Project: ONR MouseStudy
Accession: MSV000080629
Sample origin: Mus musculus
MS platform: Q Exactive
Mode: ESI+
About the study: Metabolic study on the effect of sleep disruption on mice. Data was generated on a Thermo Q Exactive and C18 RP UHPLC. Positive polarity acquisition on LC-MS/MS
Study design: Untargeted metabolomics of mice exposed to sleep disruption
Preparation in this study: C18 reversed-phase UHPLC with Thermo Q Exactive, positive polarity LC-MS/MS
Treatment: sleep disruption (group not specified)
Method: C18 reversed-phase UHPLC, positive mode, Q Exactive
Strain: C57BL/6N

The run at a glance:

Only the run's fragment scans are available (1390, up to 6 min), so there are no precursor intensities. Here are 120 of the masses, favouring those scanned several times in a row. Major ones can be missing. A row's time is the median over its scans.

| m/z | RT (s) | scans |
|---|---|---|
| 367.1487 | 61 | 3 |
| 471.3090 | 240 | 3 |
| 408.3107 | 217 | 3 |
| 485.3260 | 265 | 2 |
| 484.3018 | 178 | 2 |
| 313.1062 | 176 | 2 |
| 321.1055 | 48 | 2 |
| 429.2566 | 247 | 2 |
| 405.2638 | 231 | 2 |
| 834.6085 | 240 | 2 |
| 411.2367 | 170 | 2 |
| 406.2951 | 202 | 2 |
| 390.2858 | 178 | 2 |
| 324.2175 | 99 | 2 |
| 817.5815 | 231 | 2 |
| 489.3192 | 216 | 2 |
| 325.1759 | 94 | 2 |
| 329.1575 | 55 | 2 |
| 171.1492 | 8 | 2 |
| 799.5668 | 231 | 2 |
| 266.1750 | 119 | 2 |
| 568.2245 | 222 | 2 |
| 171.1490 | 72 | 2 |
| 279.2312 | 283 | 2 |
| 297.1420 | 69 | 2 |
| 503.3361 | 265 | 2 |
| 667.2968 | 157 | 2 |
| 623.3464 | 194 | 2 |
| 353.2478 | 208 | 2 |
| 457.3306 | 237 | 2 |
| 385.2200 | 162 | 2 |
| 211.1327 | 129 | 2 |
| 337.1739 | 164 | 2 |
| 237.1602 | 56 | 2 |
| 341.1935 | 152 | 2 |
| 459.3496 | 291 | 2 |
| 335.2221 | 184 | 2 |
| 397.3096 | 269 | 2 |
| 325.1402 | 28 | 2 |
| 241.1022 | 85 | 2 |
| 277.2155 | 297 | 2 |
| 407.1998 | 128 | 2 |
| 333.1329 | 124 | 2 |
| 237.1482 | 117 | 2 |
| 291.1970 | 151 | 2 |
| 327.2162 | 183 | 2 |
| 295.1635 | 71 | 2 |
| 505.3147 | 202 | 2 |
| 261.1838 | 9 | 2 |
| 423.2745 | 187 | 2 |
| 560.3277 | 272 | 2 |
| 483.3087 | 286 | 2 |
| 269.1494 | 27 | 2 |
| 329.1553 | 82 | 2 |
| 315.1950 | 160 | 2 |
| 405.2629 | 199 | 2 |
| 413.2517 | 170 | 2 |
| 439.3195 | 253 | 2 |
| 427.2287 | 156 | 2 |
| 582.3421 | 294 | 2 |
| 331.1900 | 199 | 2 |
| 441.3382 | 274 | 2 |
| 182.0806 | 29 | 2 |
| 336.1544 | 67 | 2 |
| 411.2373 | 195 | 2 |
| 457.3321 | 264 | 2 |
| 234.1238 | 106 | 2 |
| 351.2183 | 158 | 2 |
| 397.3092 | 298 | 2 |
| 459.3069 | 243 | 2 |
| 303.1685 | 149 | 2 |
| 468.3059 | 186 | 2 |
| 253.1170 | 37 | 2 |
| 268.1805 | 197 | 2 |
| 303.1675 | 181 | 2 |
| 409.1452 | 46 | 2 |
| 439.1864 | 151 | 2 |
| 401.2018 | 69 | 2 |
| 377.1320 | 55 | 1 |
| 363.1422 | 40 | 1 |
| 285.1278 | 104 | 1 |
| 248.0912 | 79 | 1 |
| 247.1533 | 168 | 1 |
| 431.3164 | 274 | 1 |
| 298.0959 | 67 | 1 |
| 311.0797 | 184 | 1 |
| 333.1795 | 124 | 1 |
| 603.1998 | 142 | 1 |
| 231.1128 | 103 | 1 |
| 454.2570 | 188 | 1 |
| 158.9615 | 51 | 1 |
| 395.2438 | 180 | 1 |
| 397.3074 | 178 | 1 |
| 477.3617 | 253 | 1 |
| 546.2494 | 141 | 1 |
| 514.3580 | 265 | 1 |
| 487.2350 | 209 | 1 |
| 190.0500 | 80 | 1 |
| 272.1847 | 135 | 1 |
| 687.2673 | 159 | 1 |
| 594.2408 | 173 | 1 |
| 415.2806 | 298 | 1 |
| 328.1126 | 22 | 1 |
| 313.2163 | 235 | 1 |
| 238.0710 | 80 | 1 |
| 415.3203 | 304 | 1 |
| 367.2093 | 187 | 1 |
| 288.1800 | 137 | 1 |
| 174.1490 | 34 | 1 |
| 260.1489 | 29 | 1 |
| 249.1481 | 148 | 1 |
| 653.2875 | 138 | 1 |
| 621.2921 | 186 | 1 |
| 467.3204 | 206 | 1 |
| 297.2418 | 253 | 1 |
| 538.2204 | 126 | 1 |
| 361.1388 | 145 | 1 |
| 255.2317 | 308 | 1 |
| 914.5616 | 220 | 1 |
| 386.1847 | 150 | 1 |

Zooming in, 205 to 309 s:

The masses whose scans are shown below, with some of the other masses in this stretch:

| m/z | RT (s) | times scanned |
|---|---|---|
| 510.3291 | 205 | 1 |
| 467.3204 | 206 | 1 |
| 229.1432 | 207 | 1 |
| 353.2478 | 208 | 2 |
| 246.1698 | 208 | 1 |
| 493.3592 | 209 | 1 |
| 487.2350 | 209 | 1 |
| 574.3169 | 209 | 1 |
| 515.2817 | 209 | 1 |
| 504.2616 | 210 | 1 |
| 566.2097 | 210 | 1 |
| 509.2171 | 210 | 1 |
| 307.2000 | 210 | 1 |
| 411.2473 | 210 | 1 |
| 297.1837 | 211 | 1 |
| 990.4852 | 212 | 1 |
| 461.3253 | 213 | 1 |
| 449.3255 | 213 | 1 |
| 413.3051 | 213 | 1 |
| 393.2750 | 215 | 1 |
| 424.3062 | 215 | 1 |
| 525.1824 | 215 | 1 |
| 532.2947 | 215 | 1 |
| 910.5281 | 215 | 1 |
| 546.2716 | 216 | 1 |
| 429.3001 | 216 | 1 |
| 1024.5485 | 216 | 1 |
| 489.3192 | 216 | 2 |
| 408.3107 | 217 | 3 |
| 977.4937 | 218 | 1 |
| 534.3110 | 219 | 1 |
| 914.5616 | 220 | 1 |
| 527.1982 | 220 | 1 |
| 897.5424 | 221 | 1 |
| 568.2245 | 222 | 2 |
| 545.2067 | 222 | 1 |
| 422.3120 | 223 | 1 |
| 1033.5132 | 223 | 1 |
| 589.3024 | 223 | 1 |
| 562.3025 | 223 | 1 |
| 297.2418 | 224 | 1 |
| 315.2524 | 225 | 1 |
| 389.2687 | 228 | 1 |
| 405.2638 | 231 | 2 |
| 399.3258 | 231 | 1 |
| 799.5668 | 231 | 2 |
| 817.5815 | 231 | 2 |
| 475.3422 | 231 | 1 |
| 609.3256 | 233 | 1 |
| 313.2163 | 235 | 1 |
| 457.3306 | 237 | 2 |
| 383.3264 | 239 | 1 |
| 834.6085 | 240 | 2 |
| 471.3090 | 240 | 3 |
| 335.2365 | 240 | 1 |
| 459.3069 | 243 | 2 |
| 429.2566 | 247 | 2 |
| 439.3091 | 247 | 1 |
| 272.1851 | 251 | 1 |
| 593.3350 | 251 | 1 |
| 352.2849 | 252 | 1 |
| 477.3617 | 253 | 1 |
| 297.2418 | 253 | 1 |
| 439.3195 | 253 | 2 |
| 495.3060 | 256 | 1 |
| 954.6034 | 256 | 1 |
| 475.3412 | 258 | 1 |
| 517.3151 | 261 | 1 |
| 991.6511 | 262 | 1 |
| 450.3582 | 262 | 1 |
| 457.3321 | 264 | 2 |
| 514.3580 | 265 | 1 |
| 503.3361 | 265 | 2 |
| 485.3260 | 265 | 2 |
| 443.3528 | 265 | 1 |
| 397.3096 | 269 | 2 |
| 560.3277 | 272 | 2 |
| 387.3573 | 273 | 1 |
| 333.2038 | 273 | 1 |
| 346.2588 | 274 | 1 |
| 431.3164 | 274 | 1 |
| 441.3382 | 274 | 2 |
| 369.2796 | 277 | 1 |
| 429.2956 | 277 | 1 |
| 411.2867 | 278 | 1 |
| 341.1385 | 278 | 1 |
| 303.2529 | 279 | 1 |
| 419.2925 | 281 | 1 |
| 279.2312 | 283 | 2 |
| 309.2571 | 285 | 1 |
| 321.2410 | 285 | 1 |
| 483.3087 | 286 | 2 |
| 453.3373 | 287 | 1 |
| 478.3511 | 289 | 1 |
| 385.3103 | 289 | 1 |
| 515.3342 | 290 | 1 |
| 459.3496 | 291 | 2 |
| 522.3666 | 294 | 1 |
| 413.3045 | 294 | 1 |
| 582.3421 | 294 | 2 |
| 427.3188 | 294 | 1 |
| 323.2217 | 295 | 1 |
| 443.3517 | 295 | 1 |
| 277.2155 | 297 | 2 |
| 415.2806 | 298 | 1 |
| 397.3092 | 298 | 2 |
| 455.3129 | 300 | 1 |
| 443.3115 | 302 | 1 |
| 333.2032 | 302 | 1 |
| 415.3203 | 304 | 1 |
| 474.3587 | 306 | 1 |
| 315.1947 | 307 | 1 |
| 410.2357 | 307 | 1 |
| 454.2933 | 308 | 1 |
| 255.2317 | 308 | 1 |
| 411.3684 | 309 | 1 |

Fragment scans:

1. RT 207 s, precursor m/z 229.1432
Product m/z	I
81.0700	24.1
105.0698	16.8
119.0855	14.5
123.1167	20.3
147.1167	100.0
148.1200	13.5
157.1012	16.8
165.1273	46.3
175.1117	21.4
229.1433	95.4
[M+H]+ of C12H20O4. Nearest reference: FA 12:2;O2; the fit is partial.
Peak assignments:
229.1433: C12H21O4+ (precursor)
175.1117: C12H15O+
165.1273: C11H17O+
157.1012: C12H13+
147.1167: C11H15+
123.1167: C9H15+
119.0855: C9H11+
105.0698: C8H9+
81.0700: C6H9+

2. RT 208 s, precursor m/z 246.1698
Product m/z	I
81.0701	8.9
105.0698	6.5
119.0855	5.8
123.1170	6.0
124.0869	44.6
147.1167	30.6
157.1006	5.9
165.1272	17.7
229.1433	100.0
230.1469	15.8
Elutes with scan 1, and together they fit one molecule, C12H20O4, as [M+H]+ there and [M+NH4]+ here. A weak lead: FA 12:2;O2, C12H20O4, [M+NH4]+. (p = 0.58).
Peak assignments:
229.1433: C12H21O4+
165.1272: C11H17O+
157.1006: C12H13+
147.1167: C11H15+
123.1170: C9H15+
119.0855: C9H11+
105.0698: C8H9+
81.0701: C6H9+

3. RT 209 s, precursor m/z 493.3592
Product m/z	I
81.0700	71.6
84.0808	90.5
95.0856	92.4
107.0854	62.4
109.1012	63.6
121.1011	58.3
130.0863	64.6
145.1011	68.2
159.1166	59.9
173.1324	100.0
Small ions: 173.1324 C13H17+, 159.1166 C12H15+, 145.1011 C11H13+, 109.1012 C8H13+, 107.0854 C8H11+, 95.0856 C7H11+, 84.0808 C5H10N+, 81.0700 C6H9+. Possible markers: 84.0808 (lysine or pipecolate immonium). Formula: undetermined. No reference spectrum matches.

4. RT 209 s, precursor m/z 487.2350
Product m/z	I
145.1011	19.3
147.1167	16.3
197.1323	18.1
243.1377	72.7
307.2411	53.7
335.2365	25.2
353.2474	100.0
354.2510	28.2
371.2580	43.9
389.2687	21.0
Likely formula C24H38O8S ([M+H]+, ion C24H39O8S+). (p = 0.93).
Peak assignments:
389.2687: C24H37O4+
307.2411: C23H31+
243.1377: C16H19O2+
197.1323: C15H17+
147.1167: C11H15+
145.1011: C11H13+

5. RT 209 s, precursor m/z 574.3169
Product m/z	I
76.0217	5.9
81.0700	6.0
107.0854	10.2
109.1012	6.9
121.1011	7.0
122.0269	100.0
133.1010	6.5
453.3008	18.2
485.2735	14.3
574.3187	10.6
Small ions: 109.1012 C8H13+, 107.0854 C8H11+, 81.0700 C6H9+. Formula candidates: C32H48NO6S+ 0.10. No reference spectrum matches.

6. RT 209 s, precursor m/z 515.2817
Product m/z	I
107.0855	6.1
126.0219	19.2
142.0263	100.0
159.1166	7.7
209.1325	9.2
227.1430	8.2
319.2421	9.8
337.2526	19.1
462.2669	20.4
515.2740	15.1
Likely formula C24H44O10 ([M+Na]+, ion C24H44NaO10+). This ion alone may not settle the call. (p = 0.75).
Peak assignments:
227.1430: C16H19O+
209.1325: C16H17+
159.1166: C12H15+
142.0263: C6H6O4+•
107.0855: C8H11+

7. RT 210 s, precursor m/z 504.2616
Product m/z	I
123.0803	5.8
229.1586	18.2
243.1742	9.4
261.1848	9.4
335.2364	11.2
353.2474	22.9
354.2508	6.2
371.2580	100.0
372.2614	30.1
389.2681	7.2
Appears at about the same time as scan 4, and together they fit one molecule, C24H38O8S, as [M+H]+ there and [M+NH4]+ here. So this ion is probably C24H42NO8S+.

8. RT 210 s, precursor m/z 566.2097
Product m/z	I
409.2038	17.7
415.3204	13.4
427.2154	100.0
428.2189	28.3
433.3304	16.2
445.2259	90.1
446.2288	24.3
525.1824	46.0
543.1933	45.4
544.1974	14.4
Best ion formula, uncertain: C31H33O10+. The selected precursor is its M+1 isotope peak.

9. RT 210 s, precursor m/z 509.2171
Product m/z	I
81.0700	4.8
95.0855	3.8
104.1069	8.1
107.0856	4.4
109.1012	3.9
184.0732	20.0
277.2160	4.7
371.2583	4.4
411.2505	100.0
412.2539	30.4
Appears at about the same time as scan 4, and the two masses fit one molecule, C24H38O8S, as [M+H]+ there and [M+Na]+ here. The ion is then C24H38NaO8S+.
Peak assignments:
411.2505: C24H36NaO4+
277.2160: C18H29O2+
107.0856: C8H11+
81.0700: C6H9+
Candidates for C24H38O8S [M+Na]+, with the chance of each:
CC(CCC(=O)O)C1CCC2C3C(O)CC4CC(OS(=O)(=O)O)CCC4(C)C3CC(=O)C12C (in silico) 10%
CC(CCC(=O)O)C1CCC2C3C(OS(=O)(=O)O)CC4CC(=O)CCC4(C)C3CC(O)C12C 10%
none of these 80%

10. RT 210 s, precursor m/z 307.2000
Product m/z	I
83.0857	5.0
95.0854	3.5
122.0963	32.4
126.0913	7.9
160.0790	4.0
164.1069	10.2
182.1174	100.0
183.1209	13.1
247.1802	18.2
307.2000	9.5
Best ion formula, uncertain: C17H27N2O3+. (p = 0.51).
Peak assignments:
307.2000: C17H27N2O3+ (precursor)
247.1802: C15H23N2O+
182.1174: C10H16NO2+
164.1069: C10H14NO+
126.0913: C7H12NO+
122.0963: C8H12N+
83.0857: C6H11+

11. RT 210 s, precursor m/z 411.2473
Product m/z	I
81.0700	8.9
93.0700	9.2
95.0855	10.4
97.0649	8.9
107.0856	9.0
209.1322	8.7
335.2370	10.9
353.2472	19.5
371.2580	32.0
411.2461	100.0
Small ions: 107.0856 C8H11+, 95.0855 C7H11+, 93.0700 C7H9+, 81.0700 C6H9+. Formula: undetermined. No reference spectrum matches.

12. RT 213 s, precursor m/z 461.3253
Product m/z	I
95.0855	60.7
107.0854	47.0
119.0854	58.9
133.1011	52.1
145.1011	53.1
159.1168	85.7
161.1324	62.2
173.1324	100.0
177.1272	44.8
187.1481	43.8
Ion formula C28H45O5+; adduct and structure open. A better scan would help confirm this. (p = 0.95).
Peak assignments:
187.1481: C14H19+
177.1272: C12H17O+
173.1324: C13H17+
161.1324: C12H17+
159.1168: C12H15+
145.1011: C11H13+
119.0854: C9H11+
107.0854: C8H11+
95.0855: C7H11+

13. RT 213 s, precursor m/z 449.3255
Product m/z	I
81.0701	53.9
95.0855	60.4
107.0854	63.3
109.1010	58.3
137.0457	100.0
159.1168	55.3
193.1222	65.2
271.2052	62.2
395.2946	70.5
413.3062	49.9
Mass differences fit 2 H2O to 413.3062, 3 H2O to 395.2946. Small ions: 159.1168 C12H15+, 109.1010 C8H13+, 107.0854 C8H11+, 95.0855 C7H11+, 81.0701 C6H9+. Formula: undetermined. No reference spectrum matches.

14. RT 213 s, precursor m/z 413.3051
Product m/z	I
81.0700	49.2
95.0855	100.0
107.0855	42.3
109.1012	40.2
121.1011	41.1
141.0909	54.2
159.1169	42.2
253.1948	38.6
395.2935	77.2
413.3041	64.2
Mass differences fit H2O to 395.2935. Small ions: 159.1169 C12H15+, 109.1012 C8H13+, 107.0855 C8H11+, 95.0855 C7H11+, 81.0700 C6H9+. Formula: undetermined. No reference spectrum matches.

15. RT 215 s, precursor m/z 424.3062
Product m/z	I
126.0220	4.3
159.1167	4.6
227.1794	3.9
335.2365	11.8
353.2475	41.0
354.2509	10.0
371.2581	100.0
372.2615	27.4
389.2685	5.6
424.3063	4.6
[M+NH4]+ of C24H38O5; probably 3-Dehydrocholic acid, CC(CCC(=O)O)C1CCC2C3C(O)CC4CC(=O)CCC4(C)C3CC(O)C12C or a near isomer. (p = 0.87).
Peak assignments:
424.3063: C24H42NO5+ (precursor)
389.2685: C24H37O4+
371.2581: C24H35O3+
353.2475: C24H33O2+
335.2365: C24H31O+
159.1167: C12H15+
Candidates for C24H38O5 [M+NH4]+, with the chance of each:
3-Dehydrocholic acid, CC(CCC(=O)O)C1CCC2C3C(O)CC4CC(=O)CCC4(C)C3CC(O)C12C 39%
none of these 61%

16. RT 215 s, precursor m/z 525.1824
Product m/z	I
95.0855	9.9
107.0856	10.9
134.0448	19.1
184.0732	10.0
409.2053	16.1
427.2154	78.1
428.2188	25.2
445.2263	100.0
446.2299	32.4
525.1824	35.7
Mass differences fit SO3 to 445.2263. Small ions: 107.0856 C8H11+, 95.0855 C7H11+. Formula: undetermined. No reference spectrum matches.

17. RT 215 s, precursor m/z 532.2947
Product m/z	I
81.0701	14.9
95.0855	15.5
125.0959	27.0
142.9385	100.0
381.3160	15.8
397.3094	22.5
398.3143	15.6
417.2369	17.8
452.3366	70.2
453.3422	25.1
Mass differences fit SO3 to 452.3366. Small ions: 95.0855 C7H11+, 81.0701 C6H9+. Formula: undetermined. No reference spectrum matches.

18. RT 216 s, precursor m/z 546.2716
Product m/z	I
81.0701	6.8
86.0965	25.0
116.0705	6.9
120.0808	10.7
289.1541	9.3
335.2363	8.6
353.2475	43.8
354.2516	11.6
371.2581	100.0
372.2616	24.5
Best ion formula, uncertain: C26H44NO9S+. (p = 0.52).
Peak assignments:
371.2581: C24H35O3+
353.2475: C24H33O2+
335.2363: C24H31O+
81.0701: C6H9+

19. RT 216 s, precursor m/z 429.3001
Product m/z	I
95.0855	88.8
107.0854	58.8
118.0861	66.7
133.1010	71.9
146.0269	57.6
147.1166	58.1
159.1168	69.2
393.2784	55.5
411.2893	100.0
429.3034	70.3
Mass differences fit H2O to 411.2893, 2 H2O to 393.2784. Small ions: 159.1168 C12H15+, 147.1166 C11H15+, 118.0861 C5H12NO2+, 107.0854 C8H11+, 95.0855 C7H11+. Formula: undetermined. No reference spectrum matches.

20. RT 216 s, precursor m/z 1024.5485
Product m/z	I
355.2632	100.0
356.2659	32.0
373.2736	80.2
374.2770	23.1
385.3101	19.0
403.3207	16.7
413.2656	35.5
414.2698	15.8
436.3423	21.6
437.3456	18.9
Best ion formula, uncertain: C47H78N9O16+. This ion alone may not settle the call. (p = 0.52).
Peak assignments:
403.3207: C26H43O3+
385.3101: C26H41O2+
373.2736: C24H37O3+
355.2632: C24H35O2+

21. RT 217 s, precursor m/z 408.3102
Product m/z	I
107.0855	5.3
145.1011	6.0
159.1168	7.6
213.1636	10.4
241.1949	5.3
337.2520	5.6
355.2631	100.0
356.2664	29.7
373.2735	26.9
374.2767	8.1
[M+NH4]+ of C24H38O4; a weak lead is 7alpha-hydroxy-3-oxo-5beta-cholan-24-oate, CC(CCC(=O)O)C1CCC2C3C(O)CC4CC(=O)CCC4(C)C3CCC12C or something close to it. (p = 0.69).
Peak assignments:
373.2735: C24H37O3+
355.2631: C24H35O2+
337.2520: C24H33O+
213.1636: C16H21+
159.1168: C12H15+
145.1011: C11H13+
107.0855: C8H11+

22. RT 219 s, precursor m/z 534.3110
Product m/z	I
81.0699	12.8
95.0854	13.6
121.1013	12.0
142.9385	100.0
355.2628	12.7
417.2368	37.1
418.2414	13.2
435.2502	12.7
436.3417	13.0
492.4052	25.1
Small ions: 95.0854 C7H11+, 81.0699 C6H9+. Formula: undetermined. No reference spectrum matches.

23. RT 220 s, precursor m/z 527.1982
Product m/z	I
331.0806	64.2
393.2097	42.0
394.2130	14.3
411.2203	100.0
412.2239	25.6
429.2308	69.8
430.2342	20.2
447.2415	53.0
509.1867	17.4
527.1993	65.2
Mass differences fit H2O to 509.1867, SO3 to 447.2415. Formula candidates: C23H35N4O6S2+ 0.10. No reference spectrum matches.

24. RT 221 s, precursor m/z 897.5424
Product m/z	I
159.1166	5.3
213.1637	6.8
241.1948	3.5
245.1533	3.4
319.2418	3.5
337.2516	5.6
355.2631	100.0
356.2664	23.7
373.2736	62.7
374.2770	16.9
Best ion formula, uncertain: C48H78N2NaO12+. This ion alone may not settle the call. (p = 0.75).
Peak assignments:
373.2736: C24H37O3+
355.2631: C24H35O2+
213.1637: C16H21+
159.1166: C12H15+

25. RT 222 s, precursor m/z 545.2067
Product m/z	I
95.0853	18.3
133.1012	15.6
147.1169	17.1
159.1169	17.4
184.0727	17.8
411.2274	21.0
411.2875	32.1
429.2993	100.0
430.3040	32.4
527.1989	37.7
Small ions: 159.1169 C12H15+, 147.1169 C11H15+, 95.0853 C7H11+. Formula: undetermined. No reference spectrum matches.

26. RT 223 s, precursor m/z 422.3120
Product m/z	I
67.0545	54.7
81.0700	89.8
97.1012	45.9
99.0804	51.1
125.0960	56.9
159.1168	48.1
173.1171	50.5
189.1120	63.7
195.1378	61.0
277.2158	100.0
Probably MG 18:1;O3, C21H40O7, as [M+NH4]+. (p = 0.83).
Peak assignments:
277.2158: C18H29O2+
195.1378: C12H19O2+
189.1120: C9H17O4+
173.1171: C9H17O3+
159.1168: C12H15+
125.0960: C8H13O+
99.0804: C6H11O+
97.1012: C7H13+
81.0700: C6H9+
67.0545: C5H7+

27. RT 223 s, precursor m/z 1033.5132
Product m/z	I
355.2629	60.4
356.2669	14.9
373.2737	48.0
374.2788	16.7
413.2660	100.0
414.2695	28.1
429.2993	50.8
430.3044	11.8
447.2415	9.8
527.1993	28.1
Best ion formula, uncertain: C50H81O22+. A better scan would help confirm this. (p = 0.73).
Peak assignments:
447.2415: C18H39O12+
429.2993: C27H41O4+
413.2660: C26H37O4+
373.2737: C24H37O3+
355.2629: C24H35O2+

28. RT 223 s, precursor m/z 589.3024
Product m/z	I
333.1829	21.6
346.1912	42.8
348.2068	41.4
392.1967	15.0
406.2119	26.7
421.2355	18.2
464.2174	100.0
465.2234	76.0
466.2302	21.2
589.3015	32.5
Likely formula C33H40N4O6 ([M+H]+, ion C33H41N4O6+). (p = 0.83).
Peak assignments:
589.3015: C33H41N4O6+ (precursor)
465.2234: C26H31N3O5+•
464.2174: C26H30N3O5+
406.2119: C24H28N3O3+
392.1967: C23H26N3O3+
348.2068: C22H26N3O+
346.1912: C22H24N3O+
Candidates for C33H40N4O6 [M+H]+, with the chance of each:
CC=C1C(=CC2=NC(=Cc3[nH]c(CC4NC(=O)C(CC)=C4C)c(C)c3CCC(=O)O)C(CCC(=O)O)=C2C)NC(=O)C1C (in silico) 10%
none of these 90%

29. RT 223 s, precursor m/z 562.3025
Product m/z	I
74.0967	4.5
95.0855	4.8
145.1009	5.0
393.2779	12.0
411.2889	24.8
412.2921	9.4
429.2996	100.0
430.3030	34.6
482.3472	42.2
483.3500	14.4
Best ion formula, uncertain: C27H48NO9S+.

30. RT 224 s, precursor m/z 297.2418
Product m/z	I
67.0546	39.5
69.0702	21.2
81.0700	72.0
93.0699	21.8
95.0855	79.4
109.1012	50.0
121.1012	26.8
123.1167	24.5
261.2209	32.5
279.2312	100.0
A weak lead: FA 18:1;O2, C18H34O4, [M+H-H2O]+. (p = 0.55).
Peak assignments:
279.2312: C18H31O2+
261.2209: C18H29O+
123.1167: C9H15+
109.1012: C8H13+
95.0855: C7H11+
93.0699: C7H9+
81.0700: C6H9+
69.0702: C5H9+
67.0546: C5H7+

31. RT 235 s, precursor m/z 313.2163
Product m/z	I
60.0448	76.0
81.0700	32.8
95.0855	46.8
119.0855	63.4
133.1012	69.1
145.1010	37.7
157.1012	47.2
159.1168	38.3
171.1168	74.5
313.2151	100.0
Best ion formula, uncertain: C21H29O2+. (p = 0.81).
Peak assignments:
313.2151: C21H29O2+ (precursor)
171.1168: C13H15+
159.1168: C12H15+
157.1012: C12H13+
145.1010: C11H13+
119.0855: C9H11+
95.0855: C7H11+
81.0700: C6H9+

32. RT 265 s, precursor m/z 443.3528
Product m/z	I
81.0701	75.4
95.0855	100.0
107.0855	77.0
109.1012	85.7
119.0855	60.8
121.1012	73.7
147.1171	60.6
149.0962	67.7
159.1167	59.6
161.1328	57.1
Formula only (level 4): ion C29H47O3+; adduct uncertain.
Peak assignments:
161.1328: C12H17+
159.1167: C12H15+
149.0962: C10H13O+
147.1171: C11H15+
119.0855: C9H11+
109.1012: C8H13+
107.0855: C8H11+
95.0855: C7H11+
81.0701: C6H9+

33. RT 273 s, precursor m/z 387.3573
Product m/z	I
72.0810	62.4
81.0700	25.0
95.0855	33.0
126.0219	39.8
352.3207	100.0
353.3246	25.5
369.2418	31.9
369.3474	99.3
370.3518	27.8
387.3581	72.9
Likely formula C22H46N2O3 ([M+H]+, ion C22H47N2O3+). (p = 0.91).
Peak assignments:
387.3581: C22H47N2O3+ (precursor)
369.3474: C22H45N2O2+
352.3207: C22H42NO2+
95.0855: C7H11+
81.0700: C6H9+
72.0810: C4H10N+

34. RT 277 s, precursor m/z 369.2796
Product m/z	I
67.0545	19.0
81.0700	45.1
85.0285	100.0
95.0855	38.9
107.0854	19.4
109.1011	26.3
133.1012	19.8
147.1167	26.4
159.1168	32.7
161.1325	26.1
Ion formula C25H37O2+; adduct and structure open. (p = 0.91).
Peak assignments:
161.1325: C12H17+
159.1168: C12H15+
147.1167: C11H15+
109.1011: C8H13+
107.0854: C8H11+
95.0855: C7H11+
85.0285: C4H5O2+
81.0700: C6H9+
67.0545: C5H7+

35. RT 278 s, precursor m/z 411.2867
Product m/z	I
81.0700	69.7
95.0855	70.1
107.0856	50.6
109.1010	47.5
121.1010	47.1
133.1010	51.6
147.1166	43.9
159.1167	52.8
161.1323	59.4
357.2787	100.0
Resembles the [M+H-H2O]+ spectrum of enoxolone (CC1(C(=O)O)CCC2(C)CCC3(C)C(=CC(=O)C4C5(C)CCC(O)C(C)(C)C5CCC43C)C2C1, m/z 453.3363); the precursor differs by -C3H6. That gives C27H39O3+. Treat the relationship as a lead only.
Peak assignments:
161.1323: C12H17+
159.1167: C12H15+
147.1166: C11H15+
109.1010: C8H13+
107.0856: C8H11+
95.0855: C7H11+
81.0700: C6H9+

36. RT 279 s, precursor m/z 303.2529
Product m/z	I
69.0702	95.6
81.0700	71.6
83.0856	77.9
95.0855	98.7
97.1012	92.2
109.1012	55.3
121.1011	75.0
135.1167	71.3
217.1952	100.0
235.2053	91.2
Likely formula C17H34O4 ([M+H]+, ion C17H35O4+). (p = 1.00). Likely class: Fatty Acyls.
Peak assignments:
235.2053: C16H27O+
217.1952: C16H25+
135.1167: C10H15+
109.1012: C8H13+
97.1012: C7H13+
95.0855: C7H11+
83.0856: C6H11+
81.0700: C6H9+
69.0702: C5H9+
Candidates for C17H34O4 [M+H]+, with the chance of each:
methyl 10,16-dihydroxyhexadecanoate, COC(=O)CCCCCCCCC(O)CCCCCCO 28%
methyl 9,16-dihydroxyhexadecanoate, COC(=O)CCCCCCCC(O)CCCCCCCO 14%
methyl 7,16-dihydroxyhexadecanoate, COC(=O)CCCCCC(O)CCCCCCCCCO 4%
methyl 8,16-dihydroxyhexadecanoate, COC(=O)CCCCCCC(O)CCCCCCCCO 3%
none of these 51%

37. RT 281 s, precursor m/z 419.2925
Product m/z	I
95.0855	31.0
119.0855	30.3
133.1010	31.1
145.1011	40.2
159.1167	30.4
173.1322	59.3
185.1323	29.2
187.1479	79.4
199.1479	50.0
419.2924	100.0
Ion formula C29H39O2+; adduct and structure open. (p = 0.91).
Peak assignments:
419.2924: C29H39O2+ (precursor)
199.1479: C15H19+
187.1479: C14H19+
185.1323: C14H17+
173.1322: C13H17+
159.1167: C12H15+
145.1011: C11H13+
119.0855: C9H11+
95.0855: C7H11+

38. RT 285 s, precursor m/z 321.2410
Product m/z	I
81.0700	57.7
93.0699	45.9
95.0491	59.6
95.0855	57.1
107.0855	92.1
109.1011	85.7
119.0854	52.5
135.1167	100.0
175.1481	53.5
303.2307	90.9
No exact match. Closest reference: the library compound, CC(C=O)=CCCC(C)C1CCC(C)C12CC=C(C)C(O)C2 ([M+H-H2O]+ 287.2369), shifted by +34.0055 (+H2O2). Ion formula C20H33O3+. The link is tentative.
Peak assignments:
303.2307: C20H31O2+
175.1481: C13H19+
135.1167: C10H15+
119.0854: C9H11+
109.1011: C8H13+
107.0855: C8H11+
95.0855: C7H11+
93.0699: C7H9+
81.0700: C6H9+

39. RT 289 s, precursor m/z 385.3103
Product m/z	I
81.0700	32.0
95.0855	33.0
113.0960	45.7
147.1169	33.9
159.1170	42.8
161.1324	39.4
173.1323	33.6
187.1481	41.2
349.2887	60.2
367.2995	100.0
Ion formula C26H41O2+; adduct and structure open. (p = 0.99). Likely class: Steroids and steroid derivatives.
Peak assignments:
367.2995: C26H39O+
349.2887: C26H37+
187.1481: C14H19+
173.1323: C13H17+
161.1324: C12H17+
159.1170: C12H15+
147.1169: C11H15+
113.0960: C7H13O+
95.0855: C7H11+
81.0700: C6H9+

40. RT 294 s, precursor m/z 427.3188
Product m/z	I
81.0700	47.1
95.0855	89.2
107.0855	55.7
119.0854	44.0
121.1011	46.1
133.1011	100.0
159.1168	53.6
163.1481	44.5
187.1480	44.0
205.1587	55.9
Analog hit: Asiatic Acid | CC1CCC2(C(=O)O)CCC3(C)C(=CCC4C5(C)CC(O)C(O)C(C)(CO)C5CCC43C)C2C1C | [M+H-H2O]+ | delta -44.0262 | -C2H4O. That gives C28H43O3+. Treat the relationship as a lead only.
Peak assignments:
205.1587: C14H21O+
187.1480: C14H19+
163.1481: C12H19+
159.1168: C12H15+
119.0854: C9H11+
107.0855: C8H11+
95.0855: C7H11+
81.0700: C6H9+

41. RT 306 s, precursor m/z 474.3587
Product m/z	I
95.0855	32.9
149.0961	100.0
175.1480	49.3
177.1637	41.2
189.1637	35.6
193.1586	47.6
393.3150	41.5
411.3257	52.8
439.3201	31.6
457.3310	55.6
Likely formula C29H44O4 ([M+NH4]+, ion C29H48NO4+). (p = 0.97).
Peak assignments:
457.3310: C29H45O4+
439.3201: C29H43O3+
411.3257: C28H43O2+
393.3150: C28H41O+
193.1586: C13H21O+
189.1637: C14H21+
177.1637: C13H21+
175.1480: C13H19+
149.0961: C10H13O+
95.0855: C7H11+
Candidates for C29H44O4 [M+NH4]+, with the chance of each:
CC(C)=CCCC1=C2C(CC3(C)C2CC(O)C2C4(C)CCC(O)C(C)C4CCC23C)OC1=O 6%
30-Norhederagenin, C=C1CCC2(C(=O)O)CCC3(C)C(=CCC4C5(C)CCC(O)C(C)(CO)C5CCC43C)C2C1 3%
CC1CCCC2(C(=O)O)CCC3(C)C(=CCC4C5(C)CC(=O)C(O)C(C)(C)C5CCC43C)C12 3%
none of these 88%

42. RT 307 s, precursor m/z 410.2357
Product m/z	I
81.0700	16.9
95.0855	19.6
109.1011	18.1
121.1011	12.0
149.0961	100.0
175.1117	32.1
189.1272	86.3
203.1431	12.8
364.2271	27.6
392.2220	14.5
Small ions: 109.1011 C8H13+, 95.0855 C7H11+, 81.0700 C6H9+. Formula: undetermined. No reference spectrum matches.

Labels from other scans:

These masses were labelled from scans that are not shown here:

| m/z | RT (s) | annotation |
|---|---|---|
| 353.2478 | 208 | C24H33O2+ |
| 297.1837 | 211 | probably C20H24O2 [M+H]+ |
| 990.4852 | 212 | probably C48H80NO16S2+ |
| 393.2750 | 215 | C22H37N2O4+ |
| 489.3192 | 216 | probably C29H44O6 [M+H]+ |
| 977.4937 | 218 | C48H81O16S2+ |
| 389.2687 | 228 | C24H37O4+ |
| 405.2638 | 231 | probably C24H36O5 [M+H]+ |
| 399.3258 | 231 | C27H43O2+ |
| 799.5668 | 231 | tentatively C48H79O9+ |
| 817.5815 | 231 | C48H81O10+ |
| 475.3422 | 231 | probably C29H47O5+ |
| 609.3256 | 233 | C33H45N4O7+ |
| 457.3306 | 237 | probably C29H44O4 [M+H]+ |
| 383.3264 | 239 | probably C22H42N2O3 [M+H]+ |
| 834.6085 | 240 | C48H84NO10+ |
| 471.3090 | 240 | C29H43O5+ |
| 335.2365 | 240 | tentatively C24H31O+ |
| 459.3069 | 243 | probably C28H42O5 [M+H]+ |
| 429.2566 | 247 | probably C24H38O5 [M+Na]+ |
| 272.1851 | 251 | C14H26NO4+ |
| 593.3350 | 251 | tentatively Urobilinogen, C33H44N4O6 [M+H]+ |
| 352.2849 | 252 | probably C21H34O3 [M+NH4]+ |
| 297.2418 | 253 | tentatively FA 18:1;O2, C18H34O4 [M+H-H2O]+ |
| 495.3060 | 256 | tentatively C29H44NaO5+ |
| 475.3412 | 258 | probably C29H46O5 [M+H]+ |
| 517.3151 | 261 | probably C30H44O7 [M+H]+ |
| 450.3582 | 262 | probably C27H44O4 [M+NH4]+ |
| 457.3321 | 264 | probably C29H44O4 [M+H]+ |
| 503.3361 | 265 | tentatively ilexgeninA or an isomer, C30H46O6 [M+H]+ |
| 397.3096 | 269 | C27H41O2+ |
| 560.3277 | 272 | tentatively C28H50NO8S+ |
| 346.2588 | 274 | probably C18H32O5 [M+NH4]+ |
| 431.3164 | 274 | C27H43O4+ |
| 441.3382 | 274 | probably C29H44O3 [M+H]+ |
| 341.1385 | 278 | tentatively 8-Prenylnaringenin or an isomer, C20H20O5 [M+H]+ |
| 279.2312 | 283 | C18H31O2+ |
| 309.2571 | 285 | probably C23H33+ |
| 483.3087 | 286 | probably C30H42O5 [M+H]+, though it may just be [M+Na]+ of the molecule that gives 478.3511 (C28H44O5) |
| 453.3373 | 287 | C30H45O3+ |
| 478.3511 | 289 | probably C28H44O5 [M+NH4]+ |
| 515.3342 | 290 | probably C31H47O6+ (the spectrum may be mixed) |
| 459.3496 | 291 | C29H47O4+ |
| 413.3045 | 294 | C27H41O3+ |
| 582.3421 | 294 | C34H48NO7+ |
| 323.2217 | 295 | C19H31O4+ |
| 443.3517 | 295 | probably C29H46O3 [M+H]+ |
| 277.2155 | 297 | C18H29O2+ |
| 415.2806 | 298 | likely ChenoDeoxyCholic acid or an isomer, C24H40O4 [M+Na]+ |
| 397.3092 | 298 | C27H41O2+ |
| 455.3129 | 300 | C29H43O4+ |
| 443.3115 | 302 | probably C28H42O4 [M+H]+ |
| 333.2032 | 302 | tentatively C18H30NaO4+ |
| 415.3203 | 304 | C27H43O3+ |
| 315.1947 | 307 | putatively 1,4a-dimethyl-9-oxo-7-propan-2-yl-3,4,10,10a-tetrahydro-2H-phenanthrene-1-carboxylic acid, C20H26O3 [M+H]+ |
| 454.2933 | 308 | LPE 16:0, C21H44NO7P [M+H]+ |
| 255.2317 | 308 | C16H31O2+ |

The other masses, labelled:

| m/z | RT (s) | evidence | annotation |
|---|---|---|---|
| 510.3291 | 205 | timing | probably [M+NH4]+ of the molecule that gives 515.2817 (C24H44O10) |
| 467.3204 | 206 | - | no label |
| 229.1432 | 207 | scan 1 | tentatively FA 12:2;O2 or an isomer, C12H20O4 [M+H]+ |
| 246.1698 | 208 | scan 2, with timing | probably [M+NH4]+ of the molecule that gives 229.1432 (tentatively FA 12:2;O2 or an isomer) |
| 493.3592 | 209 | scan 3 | no label |
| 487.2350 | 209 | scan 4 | probably C24H38O8S [M+H]+ |
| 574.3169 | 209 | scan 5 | no label |
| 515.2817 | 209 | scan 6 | probably C24H44O10 [M+Na]+ |
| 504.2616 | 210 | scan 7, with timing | probably [M+NH4]+ of the molecule that gives 487.2350 (C24H38O8S) |
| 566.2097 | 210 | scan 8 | perhaps an isotope peak of C31H33O10+ |
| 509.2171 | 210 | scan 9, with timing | probably [M+Na]+ of the molecule that gives 487.2350 (C24H38O8S) |
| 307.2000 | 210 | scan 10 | tentatively C17H27N2O3+ |
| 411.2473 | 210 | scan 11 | no label |
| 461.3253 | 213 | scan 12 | probably C28H45O5+ |
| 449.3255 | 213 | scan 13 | no label |
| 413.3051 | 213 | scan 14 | no label |
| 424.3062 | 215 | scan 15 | likely 3-Dehydrocholic acid or an isomer, C24H38O5 [M+NH4]+ |
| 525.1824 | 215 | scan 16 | no label |
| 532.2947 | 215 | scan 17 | no label |
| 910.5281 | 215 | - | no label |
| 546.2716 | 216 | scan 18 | tentatively C26H44NO9S+ |
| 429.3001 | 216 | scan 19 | no label |
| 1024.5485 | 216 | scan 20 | tentatively C47H78N9O16+ |
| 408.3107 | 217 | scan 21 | tentatively 7alpha-hydroxy-3-oxo-5beta-cholan-24-oate or an isomer, C24H38O4 [M+NH4]+ |
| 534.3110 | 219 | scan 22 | no label |
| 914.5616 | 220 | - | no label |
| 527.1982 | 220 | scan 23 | no label |
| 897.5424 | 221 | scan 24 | tentatively C48H78N2NaO12+ |
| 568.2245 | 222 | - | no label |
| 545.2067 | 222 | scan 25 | no label |
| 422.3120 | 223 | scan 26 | likely MG 18:1;O3, C21H40O7 [M+NH4]+ |
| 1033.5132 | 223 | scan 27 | tentatively C50H81O22+ |
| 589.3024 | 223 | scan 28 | probably C33H40N4O6 [M+H]+ |
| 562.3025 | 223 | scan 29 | tentatively C27H48NO9S+ |
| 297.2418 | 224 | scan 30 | tentatively FA 18:1;O2, C18H34O4 [M+H-H2O]+ |
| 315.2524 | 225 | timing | probably [M+H]+ of the molecule that gives 297.2418 (tentatively FA 18:1;O2) |
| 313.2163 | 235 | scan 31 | tentatively C21H29O2+ |
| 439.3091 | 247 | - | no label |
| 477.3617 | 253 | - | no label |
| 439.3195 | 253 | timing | probably [M+H-2H2O]+ of the molecule that gives 475.3412 (C29H46O5) |
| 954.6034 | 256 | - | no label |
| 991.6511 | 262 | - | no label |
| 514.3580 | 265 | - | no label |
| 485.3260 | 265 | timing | probably [M+H-H2O]+ of the molecule that gives 503.3361 (tentatively ilexgeninA or an isomer) |
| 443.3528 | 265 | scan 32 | C29H47O3+ |
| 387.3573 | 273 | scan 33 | probably C22H46N2O3 [M+H]+ |
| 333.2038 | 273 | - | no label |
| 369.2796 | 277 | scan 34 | C25H37O2+ |
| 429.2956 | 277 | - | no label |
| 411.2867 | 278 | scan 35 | C27H39O3+ |
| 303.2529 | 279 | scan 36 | probably C17H34O4 [M+H]+ |
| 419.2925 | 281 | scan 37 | C29H39O2+ |
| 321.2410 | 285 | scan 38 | C20H33O3+ |
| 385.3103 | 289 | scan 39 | C26H41O2+ |
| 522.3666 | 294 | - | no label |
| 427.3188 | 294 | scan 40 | C28H43O3+ |
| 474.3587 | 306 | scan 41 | probably C29H44O4 [M+NH4]+ |
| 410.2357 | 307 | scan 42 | no label |
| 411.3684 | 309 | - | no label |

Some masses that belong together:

- At 207 s, 2 masses probably come from one molecule, tentatively FA 12:2;O2 or an isomer (C12H20O4): 229.1432 [M+H]+ and 246.1698 [M+NH4]+.
- At 209 s, 3 masses probably come from one molecule, C24H38O8S: 487.2350 [M+H]+, 509.2171 [M+Na]+ and 504.2616 [M+NH4]+.
- At 209 s, 2 masses probably come from one molecule, C24H44O10: 515.2817 [M+Na]+ and 510.3291 [M+NH4]+.
- At 224 s, 2 masses probably come from one molecule, tentatively FA 18:1;O2 (C18H34O4): 297.2418 [M+H-H2O]+ and 315.2524 [M+H]+.
- At 258 s, 2 masses probably come from one molecule, C29H46O5: 475.3412 [M+H]+ and 439.3195 [M+H-2H2O]+.
- At 265 s, 2 masses probably come from one molecule, tentatively ilexgeninA or an isomer (C30H46O6): 503.3361 [M+H]+ and 485.3260 [M+H-H2O]+.